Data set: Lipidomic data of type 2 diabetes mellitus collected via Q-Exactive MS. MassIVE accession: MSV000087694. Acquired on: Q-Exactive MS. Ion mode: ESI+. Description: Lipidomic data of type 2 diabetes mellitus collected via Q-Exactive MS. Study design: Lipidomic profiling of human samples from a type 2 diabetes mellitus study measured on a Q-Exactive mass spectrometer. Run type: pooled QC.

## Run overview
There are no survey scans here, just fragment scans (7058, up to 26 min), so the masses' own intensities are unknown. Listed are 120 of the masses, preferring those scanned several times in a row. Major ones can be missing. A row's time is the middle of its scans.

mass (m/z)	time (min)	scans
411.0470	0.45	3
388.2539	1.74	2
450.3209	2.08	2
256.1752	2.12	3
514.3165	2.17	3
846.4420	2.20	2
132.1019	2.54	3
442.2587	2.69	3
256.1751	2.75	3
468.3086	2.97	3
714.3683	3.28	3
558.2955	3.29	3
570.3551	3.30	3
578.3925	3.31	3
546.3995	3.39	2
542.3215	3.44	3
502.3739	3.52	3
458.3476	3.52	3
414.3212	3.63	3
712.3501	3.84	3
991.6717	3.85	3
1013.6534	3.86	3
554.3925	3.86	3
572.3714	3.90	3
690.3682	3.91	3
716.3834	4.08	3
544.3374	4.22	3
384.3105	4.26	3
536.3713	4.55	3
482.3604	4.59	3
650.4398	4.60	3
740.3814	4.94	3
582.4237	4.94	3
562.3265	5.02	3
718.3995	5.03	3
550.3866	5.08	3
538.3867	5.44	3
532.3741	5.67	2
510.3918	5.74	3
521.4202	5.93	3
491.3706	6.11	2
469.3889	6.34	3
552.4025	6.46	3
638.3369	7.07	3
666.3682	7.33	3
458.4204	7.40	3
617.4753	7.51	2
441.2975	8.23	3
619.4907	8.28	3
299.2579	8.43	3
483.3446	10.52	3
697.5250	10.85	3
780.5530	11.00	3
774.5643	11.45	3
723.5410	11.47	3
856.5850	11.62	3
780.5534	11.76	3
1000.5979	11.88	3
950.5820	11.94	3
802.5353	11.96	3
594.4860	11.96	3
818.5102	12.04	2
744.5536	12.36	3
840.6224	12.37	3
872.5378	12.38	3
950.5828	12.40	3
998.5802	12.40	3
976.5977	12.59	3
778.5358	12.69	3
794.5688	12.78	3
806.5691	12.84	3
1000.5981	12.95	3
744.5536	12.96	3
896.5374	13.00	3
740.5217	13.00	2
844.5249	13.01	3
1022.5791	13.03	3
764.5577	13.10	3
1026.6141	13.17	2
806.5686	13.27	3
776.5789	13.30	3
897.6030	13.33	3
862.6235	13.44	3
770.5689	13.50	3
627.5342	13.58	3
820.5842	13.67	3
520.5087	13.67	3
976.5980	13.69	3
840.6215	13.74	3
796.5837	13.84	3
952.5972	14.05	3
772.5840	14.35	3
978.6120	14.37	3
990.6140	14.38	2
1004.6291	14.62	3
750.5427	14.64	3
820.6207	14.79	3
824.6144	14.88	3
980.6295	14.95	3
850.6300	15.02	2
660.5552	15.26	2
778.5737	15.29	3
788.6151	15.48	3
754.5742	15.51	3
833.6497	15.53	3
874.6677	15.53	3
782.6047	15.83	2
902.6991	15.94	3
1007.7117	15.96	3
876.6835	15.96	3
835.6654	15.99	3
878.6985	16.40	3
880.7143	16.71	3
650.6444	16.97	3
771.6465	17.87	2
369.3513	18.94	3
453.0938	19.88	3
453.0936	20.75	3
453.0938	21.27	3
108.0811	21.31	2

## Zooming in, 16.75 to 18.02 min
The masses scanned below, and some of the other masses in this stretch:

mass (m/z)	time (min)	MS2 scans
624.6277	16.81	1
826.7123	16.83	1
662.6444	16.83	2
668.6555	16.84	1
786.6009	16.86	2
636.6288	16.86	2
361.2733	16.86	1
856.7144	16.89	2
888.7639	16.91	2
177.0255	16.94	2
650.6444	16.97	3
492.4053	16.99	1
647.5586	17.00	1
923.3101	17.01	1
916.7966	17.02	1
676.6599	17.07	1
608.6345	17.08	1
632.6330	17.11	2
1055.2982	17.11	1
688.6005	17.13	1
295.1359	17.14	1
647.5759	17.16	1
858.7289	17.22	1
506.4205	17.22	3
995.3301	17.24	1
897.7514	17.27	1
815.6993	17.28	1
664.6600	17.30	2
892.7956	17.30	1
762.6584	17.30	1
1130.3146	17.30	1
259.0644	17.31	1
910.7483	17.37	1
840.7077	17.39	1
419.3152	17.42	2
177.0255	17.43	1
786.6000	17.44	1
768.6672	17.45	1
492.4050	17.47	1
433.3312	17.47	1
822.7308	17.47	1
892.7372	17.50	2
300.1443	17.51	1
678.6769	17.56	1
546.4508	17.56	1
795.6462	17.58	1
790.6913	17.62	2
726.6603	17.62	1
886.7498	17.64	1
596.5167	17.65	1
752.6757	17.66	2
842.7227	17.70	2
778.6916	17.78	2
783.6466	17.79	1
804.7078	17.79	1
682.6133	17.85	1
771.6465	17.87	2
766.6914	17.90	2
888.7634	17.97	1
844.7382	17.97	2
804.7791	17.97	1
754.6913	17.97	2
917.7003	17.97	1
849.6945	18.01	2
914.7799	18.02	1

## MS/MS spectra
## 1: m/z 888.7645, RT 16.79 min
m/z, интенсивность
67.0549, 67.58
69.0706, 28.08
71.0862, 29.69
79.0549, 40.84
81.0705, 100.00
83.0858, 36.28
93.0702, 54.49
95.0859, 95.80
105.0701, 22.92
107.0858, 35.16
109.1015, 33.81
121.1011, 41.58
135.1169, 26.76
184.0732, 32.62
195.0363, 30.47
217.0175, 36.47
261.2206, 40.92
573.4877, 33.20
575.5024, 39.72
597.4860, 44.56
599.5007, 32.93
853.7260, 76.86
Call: Small ions: 135.1169 C10H15+, 121.1011 C9H13+, 109.1015 C8H13+, 107.0858 C8H11+, 105.0701 C8H9+, 95.0859 C7H11+, 93.0702 C7H9+, 83.0858 C6H11+, 81.0705 C6H9+, 79.0549 C6H7+, 71.0862 C5H11+, 69.0706 C5H9+, 67.0549 C5H7+.

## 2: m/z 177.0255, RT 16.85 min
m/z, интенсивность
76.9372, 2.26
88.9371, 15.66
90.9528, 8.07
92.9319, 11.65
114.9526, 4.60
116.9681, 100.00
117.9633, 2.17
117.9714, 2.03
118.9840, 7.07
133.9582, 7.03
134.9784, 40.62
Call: Reads as inorganic or metal-containing ion.

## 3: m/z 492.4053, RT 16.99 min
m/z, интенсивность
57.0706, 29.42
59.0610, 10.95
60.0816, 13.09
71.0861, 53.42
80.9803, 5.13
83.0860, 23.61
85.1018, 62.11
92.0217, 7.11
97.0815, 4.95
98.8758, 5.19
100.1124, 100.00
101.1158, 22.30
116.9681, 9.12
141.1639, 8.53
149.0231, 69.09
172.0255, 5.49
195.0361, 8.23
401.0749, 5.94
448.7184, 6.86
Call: Ion formula probably C30H54NO4+. Likely class: Benzene and substituted derivatives. This scan alone may not settle the call.
Peak formulas, by exact mass:
- 57.0706 C4H9+
- 71.0861 C5H11+
- 83.0860 C6H11+
- 85.1018 C6H13+
- 141.1639 C10H21+
- 149.0231 C8H5O3+

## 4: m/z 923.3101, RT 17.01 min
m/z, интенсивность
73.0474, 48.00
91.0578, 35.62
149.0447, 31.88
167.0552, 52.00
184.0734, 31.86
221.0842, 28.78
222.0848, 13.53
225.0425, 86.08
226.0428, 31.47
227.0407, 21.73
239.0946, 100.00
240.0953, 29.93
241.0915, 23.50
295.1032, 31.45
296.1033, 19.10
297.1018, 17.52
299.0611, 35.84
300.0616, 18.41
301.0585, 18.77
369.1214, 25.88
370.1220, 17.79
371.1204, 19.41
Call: Small ions: 149.0447 C5H9O5+.

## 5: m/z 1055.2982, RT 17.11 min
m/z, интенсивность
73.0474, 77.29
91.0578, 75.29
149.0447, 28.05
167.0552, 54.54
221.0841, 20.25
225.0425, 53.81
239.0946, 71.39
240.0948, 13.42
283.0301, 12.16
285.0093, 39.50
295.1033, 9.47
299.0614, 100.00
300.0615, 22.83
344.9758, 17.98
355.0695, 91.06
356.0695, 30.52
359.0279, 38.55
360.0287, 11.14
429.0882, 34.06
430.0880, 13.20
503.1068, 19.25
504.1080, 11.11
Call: Reads as siloxane background ion.

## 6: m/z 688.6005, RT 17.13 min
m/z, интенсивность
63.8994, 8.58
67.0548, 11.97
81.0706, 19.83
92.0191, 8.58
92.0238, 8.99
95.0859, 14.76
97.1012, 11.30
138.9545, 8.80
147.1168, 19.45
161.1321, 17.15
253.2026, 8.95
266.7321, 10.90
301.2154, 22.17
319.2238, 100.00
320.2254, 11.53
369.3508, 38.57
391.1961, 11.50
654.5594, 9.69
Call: The ion is C47H78NO2+. This scan alone may not settle the call.

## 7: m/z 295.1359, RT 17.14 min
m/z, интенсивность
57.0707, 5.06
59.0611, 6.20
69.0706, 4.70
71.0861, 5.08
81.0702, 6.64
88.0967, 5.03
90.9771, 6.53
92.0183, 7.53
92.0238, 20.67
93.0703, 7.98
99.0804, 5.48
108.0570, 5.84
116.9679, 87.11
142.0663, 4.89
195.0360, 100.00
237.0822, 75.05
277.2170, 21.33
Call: Small ions: 99.0804 C6H11O+, 93.0703 C7H9+, 81.0702 C6H9+, 71.0861 C5H11+.

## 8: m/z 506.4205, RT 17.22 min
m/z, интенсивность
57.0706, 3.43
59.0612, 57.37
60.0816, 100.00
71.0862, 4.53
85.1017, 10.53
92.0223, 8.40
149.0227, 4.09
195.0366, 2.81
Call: Ion formula probably C31H56NO4+. The call may need more than this one scan.
Peak formulas, by exact mass:
- 71.0862 C5H11+
- 85.1017 C6H13+

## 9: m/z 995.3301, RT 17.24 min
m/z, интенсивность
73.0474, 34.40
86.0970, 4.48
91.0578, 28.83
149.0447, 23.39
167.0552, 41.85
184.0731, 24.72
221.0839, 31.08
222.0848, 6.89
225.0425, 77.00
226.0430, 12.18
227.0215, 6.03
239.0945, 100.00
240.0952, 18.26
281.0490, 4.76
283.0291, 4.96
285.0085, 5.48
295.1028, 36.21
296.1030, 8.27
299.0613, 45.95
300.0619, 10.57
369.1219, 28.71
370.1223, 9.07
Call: Reads as siloxane background ion.

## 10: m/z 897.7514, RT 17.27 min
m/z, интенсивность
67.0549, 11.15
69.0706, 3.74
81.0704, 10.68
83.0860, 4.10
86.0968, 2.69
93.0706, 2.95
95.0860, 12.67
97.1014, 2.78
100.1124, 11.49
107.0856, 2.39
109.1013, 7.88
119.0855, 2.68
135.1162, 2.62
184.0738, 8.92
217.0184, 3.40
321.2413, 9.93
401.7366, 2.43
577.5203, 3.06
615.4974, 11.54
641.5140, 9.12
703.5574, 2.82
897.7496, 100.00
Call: Small ions: 119.0855 C9H11+, 109.1013 C8H13+, 107.0856 C8H11+, 100.1124 C6H14N+, 97.1014 C7H13+, 95.0860 C7H11+, 93.0706 C7H9+, 86.0968 C5H12N+, 83.0860 C6H11+, 81.0704 C6H9+.

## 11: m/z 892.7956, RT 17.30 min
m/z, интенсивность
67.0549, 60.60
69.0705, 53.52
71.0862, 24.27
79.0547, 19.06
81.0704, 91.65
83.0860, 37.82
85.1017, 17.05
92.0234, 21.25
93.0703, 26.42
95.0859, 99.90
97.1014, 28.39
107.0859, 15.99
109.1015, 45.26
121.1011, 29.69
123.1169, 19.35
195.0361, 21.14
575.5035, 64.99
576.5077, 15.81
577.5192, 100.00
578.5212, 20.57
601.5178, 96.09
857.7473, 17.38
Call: Ion formula probably C55H106NO7+.
Peak formulas, by exact mass:
- 67.0549 C5H7+
- 69.0705 C5H9+
- 71.0862 C5H11+
- 79.0547 C6H7+
- 81.0704 C6H9+
- 83.0860 C6H11+
- 85.1017 C6H13+
- 93.0703 C7H9+
- 95.0859 C7H11+
- 97.1014 C7H13+
- 107.0859 C8H11+
- 109.1015 C8H13+
- 121.1011 C9H13+
- 123.1169 C9H15+
- 575.5035 C37H67O4+
- 577.5192 C37H69O4+

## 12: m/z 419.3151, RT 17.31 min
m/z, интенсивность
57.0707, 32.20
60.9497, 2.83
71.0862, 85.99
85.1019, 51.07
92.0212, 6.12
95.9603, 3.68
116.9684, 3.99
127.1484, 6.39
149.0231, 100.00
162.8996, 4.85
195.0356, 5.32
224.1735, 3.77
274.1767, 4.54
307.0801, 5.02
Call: Likely formula C26H42O4 ([M+H]+, ion C26H43O4+). Likely class: Benzene and substituted derivatives.
Peak formulas, by exact mass:
- 57.0707 C4H9+
- 71.0862 C5H11+
- 85.1019 C6H13+
- 127.1484 C9H19+
- 149.0231 C8H5O3+

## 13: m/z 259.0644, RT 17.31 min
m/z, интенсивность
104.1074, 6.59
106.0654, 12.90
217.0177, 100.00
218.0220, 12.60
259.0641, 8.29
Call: Losses from the precursor: C3H6 to 217.0177. Small ions: 106.0654 C7H8N+.

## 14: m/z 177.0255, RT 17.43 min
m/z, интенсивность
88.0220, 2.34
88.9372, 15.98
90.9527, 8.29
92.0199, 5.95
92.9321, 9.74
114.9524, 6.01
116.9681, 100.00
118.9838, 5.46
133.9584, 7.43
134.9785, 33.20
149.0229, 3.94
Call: Reads as inorganic or metal-containing ion.

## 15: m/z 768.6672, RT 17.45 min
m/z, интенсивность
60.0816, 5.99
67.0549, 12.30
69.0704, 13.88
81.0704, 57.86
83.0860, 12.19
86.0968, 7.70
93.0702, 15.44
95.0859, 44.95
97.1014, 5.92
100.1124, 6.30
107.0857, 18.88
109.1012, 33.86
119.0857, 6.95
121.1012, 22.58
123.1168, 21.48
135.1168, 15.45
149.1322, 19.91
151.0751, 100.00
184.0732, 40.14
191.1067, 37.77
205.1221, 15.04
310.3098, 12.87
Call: Small ions: 135.1168 C10H15+, 123.1168 C9H15+, 121.1012 C9H13+, 119.0857 C9H11+, 109.1012 C8H13+, 107.0857 C8H11+, 100.1124 C6H14N+, 97.1014 C7H13+, 95.0859 C7H11+, 93.0702 C7H9+, 86.0968 C5H12N+, 83.0860 C6H11+, 81.0704 C6H9+, 69.0704 C5H9+, 67.0549 C5H7+.

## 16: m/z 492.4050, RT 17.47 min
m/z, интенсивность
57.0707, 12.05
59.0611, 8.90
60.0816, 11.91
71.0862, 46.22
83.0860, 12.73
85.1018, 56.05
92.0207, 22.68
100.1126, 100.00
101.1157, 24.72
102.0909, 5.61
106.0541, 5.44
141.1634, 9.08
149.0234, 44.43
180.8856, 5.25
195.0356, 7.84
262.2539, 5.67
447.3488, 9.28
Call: Ion formula probably C30H54NO4+. The call may need more than this one scan.
Peak formulas, by exact mass:
- 57.0707 C4H9+
- 71.0862 C5H11+
- 83.0860 C6H11+
- 85.1018 C6H13+
- 141.1634 C10H21+
- 149.0234 C8H5O3+
- 262.2539 C18H32N+
- 447.3488 C28H47O4+ loss of C2H7N

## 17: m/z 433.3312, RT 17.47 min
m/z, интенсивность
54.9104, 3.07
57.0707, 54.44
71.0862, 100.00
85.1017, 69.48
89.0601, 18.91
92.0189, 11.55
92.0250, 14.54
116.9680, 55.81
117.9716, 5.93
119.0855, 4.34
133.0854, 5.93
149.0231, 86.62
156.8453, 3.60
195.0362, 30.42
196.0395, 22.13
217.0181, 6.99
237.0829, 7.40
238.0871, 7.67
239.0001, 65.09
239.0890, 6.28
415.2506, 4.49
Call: Likely formula C27H44O4 ([M+H]+, ion C27H45O4+).
Possible structures for C27H44O4 [M+H]+ (probability):
- 2-O-decyl 1-O-nonyl benzene-1,2-dicarboxylate, CCCCCCCCCCOC(=O)c1ccccc1C(=O)OCCCCCCCCC 0.11
- CC(C)CCCCCCCOC(=O)c1ccccc1C(=O)OCCCCCCC(C)C 0.05
- 1-O-decyl 2-O-(7-methyloctyl) benzene-1,2-dicarboxylate, CCCCCCCCCCOC(=O)c1ccccc1C(=O)OCCCCCCC(C)C 0.04
- something else 0.80
Peak formulas, by exact mass:
- 57.0707 C4H9+
- 71.0862 C5H11+
- 85.1017 C6H13+
- 92.0250 C6H4O+•
- 119.0855 C9H11+
- 149.0231 C8H5O3+

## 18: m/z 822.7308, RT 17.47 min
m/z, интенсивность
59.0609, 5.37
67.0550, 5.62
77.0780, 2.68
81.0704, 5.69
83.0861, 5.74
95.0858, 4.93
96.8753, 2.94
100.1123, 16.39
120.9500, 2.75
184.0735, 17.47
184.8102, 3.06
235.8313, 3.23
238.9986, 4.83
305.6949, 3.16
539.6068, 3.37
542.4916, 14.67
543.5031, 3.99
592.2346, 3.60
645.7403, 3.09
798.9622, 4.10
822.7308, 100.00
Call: Small ions: 100.1123 C6H14N+, 95.0858 C7H11+, 83.0861 C6H11+, 81.0704 C6H9+, 59.0609 C2H7N2+.

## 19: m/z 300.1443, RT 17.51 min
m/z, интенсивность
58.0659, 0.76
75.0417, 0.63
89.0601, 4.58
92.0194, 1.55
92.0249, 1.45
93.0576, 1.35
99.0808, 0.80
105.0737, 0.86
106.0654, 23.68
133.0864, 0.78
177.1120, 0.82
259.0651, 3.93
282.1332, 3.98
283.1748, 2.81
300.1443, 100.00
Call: Ranked ion formulas (unconfirmed): C14H22NO6+, score 0.88. If right, neutral C14H21NO6, [M+H]+. Under C14H22NO6+: fragment formulas: 106.0654 C7H8N+, 89.0601 C4H9O2+.

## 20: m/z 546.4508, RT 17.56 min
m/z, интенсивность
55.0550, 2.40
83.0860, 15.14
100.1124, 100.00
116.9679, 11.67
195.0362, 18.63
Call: Ranked ion formulas (unconfirmed): C34H60NO4+, score 0.48. Small ions: 100.1124 C6H14N+, 83.0860 C6H11+.

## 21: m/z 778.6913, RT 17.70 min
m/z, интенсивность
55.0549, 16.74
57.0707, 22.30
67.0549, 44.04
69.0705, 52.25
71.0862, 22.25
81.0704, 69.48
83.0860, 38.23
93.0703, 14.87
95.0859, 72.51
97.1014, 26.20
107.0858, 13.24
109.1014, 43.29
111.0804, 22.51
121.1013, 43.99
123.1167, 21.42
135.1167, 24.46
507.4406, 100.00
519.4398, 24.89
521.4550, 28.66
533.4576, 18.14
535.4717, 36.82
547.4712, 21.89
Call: Lipid: TG 45:2 (C48H88O6, [M+NH4]+). Only the total of carbons and double bonds is known.
Peak formulas, by exact mass:
- 55.0549 C4H7+
- 57.0707 C4H9+
- 67.0549 C5H7+
- 69.0705 C5H9+
- 71.0862 C5H11+
- 81.0704 C6H9+
- 83.0860 C6H11+
- 93.0703 C7H9+
- 95.0859 C7H11+
- 97.1014 C7H13+
- 107.0858 C8H11+
- 109.1014 C8H13+
- 111.0804 C7H11O+
- 121.1013 C9H13+
- 123.1167 C9H15+
- 135.1167 C10H15+
- 507.4406 C32H59O4+
- 533.4576 C34H61O4+

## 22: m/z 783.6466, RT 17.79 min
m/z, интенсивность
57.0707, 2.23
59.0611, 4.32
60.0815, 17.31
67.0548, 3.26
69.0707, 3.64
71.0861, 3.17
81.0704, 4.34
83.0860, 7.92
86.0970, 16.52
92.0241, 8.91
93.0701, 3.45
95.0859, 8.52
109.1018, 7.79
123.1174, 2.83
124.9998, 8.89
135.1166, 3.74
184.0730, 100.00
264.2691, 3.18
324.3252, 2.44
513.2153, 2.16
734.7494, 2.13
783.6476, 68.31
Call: Comes out with scan 21, and together they fit one molecule, C48H88O6, as [M+NH4]+ there and [M+Na]+ here. Going by this scan only: Small ions: 109.1018 C8H13+, 95.0859 C7H11+, 92.0241 C4H2N3+, 86.0970 C5H12N+, 83.0860 C6H11+.

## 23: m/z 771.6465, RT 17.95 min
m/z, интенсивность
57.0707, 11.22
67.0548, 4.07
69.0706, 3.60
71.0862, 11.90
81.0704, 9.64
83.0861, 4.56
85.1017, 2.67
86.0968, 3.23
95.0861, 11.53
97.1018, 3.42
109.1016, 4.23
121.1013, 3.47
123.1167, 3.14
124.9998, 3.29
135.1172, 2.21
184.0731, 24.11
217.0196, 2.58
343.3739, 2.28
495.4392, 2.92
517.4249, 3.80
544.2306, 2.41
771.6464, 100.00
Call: Small ions: 135.1172 C10H15+, 123.1167 C9H15+, 121.1013 C9H13+, 109.1016 C8H13+, 97.1018 C7H13+, 95.0861 C7H11+, 86.0968 C5H12N+, 85.1017 C6H13+, 83.0861 C6H11+, 81.0704 C6H9+, 71.0862 C5H11+, 67.0548 C5H7+.

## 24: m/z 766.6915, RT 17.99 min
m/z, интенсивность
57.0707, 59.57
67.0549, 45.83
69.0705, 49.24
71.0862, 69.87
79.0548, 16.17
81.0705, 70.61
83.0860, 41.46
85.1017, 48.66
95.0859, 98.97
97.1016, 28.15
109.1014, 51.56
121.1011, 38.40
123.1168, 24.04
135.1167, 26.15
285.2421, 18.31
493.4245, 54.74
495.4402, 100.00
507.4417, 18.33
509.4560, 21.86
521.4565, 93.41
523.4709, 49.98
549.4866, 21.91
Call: Level 3: TG 44:1 | C47H88O6 | [M+NH4]+.
Peak formulas, by exact mass:
- 57.0707 C4H9+
- 67.0549 C5H7+
- 69.0705 C5H9+
- 71.0862 C5H11+
- 79.0548 C6H7+
- 81.0705 C6H9+
- 83.0860 C6H11+
- 85.1017 C6H13+
- 95.0859 C7H11+
- 97.1016 C7H13+
- 109.1014 C8H13+
- 121.1011 C9H13+
- 123.1168 C9H15+
- 135.1167 C10H15+
- 507.4417 C32H59O4+
- 521.4565 C33H61O4+

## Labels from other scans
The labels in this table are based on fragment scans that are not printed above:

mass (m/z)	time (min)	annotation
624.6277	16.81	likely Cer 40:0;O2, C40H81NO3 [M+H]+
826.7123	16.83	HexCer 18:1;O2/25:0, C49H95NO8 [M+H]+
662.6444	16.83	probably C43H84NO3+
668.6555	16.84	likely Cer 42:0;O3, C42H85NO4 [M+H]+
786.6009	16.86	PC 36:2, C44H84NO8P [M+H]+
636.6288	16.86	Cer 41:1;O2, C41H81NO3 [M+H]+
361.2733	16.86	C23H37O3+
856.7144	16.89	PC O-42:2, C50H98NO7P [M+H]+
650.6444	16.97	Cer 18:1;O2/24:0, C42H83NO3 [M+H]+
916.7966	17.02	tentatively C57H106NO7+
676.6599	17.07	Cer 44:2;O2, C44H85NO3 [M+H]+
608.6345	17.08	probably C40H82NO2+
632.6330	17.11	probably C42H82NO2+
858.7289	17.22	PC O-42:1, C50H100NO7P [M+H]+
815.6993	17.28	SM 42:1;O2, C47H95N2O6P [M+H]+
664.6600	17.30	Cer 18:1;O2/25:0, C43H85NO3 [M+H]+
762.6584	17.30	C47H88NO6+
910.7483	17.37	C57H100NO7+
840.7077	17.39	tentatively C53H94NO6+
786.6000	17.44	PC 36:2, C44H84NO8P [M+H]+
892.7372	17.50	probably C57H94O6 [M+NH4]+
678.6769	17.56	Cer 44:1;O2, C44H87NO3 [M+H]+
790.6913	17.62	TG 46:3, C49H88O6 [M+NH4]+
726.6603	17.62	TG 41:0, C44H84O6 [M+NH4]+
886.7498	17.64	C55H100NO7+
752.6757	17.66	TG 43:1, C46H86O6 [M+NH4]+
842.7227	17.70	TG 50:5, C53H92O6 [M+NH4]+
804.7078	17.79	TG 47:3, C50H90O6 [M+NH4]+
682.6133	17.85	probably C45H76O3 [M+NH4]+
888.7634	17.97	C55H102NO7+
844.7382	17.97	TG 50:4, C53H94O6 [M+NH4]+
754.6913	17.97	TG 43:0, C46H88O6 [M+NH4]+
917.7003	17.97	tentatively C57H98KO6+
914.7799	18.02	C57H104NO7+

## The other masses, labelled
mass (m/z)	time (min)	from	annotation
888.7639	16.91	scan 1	not assigned
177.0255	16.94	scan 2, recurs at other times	probably an inorganic or metal-containing ion (perhaps background, or a peak's tail)
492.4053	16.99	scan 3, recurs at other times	tentatively C30H54NO4+ (perhaps background, or a peak's tail)
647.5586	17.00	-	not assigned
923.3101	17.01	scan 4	not assigned
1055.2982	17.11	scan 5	probably a siloxane background ion
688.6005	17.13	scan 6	probably C47H78NO2+
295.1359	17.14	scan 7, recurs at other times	not assigned (perhaps background, or a peak's tail)
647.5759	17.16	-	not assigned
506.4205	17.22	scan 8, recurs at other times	tentatively C31H56NO4+ (perhaps background, or a peak's tail)
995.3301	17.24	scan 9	probably a siloxane background ion
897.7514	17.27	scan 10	not assigned
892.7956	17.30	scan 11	tentatively C55H106NO7+
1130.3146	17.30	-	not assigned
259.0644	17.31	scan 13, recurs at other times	not assigned (perhaps background, or a peak's tail)
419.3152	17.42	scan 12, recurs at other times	probably C26H42O4 [M+H]+ (perhaps background, or a peak's tail)
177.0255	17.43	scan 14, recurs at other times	probably an inorganic or metal-containing ion (perhaps background, or a peak's tail)
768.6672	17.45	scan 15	not assigned
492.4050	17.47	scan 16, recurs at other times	tentatively C30H54NO4+ (perhaps background, or a peak's tail)
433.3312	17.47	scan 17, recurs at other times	probably C27H44O4 [M+H]+ (perhaps background, or a peak's tail)
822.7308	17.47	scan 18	not assigned
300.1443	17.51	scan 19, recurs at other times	not assigned (perhaps background, or a peak's tail)
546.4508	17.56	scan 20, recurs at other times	not assigned (perhaps background, or a peak's tail)
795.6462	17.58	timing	probably [M+Na]+ of the molecule that gives 790.6913 (TG 46:3)
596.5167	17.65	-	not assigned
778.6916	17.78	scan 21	TG 45:2, C48H88O6 [M+NH4]+
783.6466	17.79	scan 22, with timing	probably [M+Na]+ of the molecule that gives 778.6916 (TG 45:2)
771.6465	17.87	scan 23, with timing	probably [M+Na]+ of the molecule that gives 766.6914 (TG 44:1)
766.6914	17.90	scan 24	TG 44:1, C47H88O6 [M+NH4]+
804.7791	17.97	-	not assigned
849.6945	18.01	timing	probably [M+Na]+ of the molecule that gives 844.7382 (TG 50:4)

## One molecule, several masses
- At 17.62 min, 2 masses probably come from one molecule, TG 46:3 (C49H88O6): 790.6913 [M+NH4]+ and 795.6462 [M+Na]+.
- At 17.78 min, 2 masses probably come from one molecule, TG 45:2 (C48H88O6): 778.6916 [M+NH4]+ and 783.6466 [M+Na]+.
- At 17.90 min, 2 masses probably come from one molecule, TG 44:1 (C47H88O6): 766.6914 [M+NH4]+ and 771.6465 [M+Na]+.
- At 17.97 min, 2 masses probably come from one molecule, TG 50:4 (C53H94O6): 844.7382 [M+NH4]+ and 849.6945 [M+Na]+.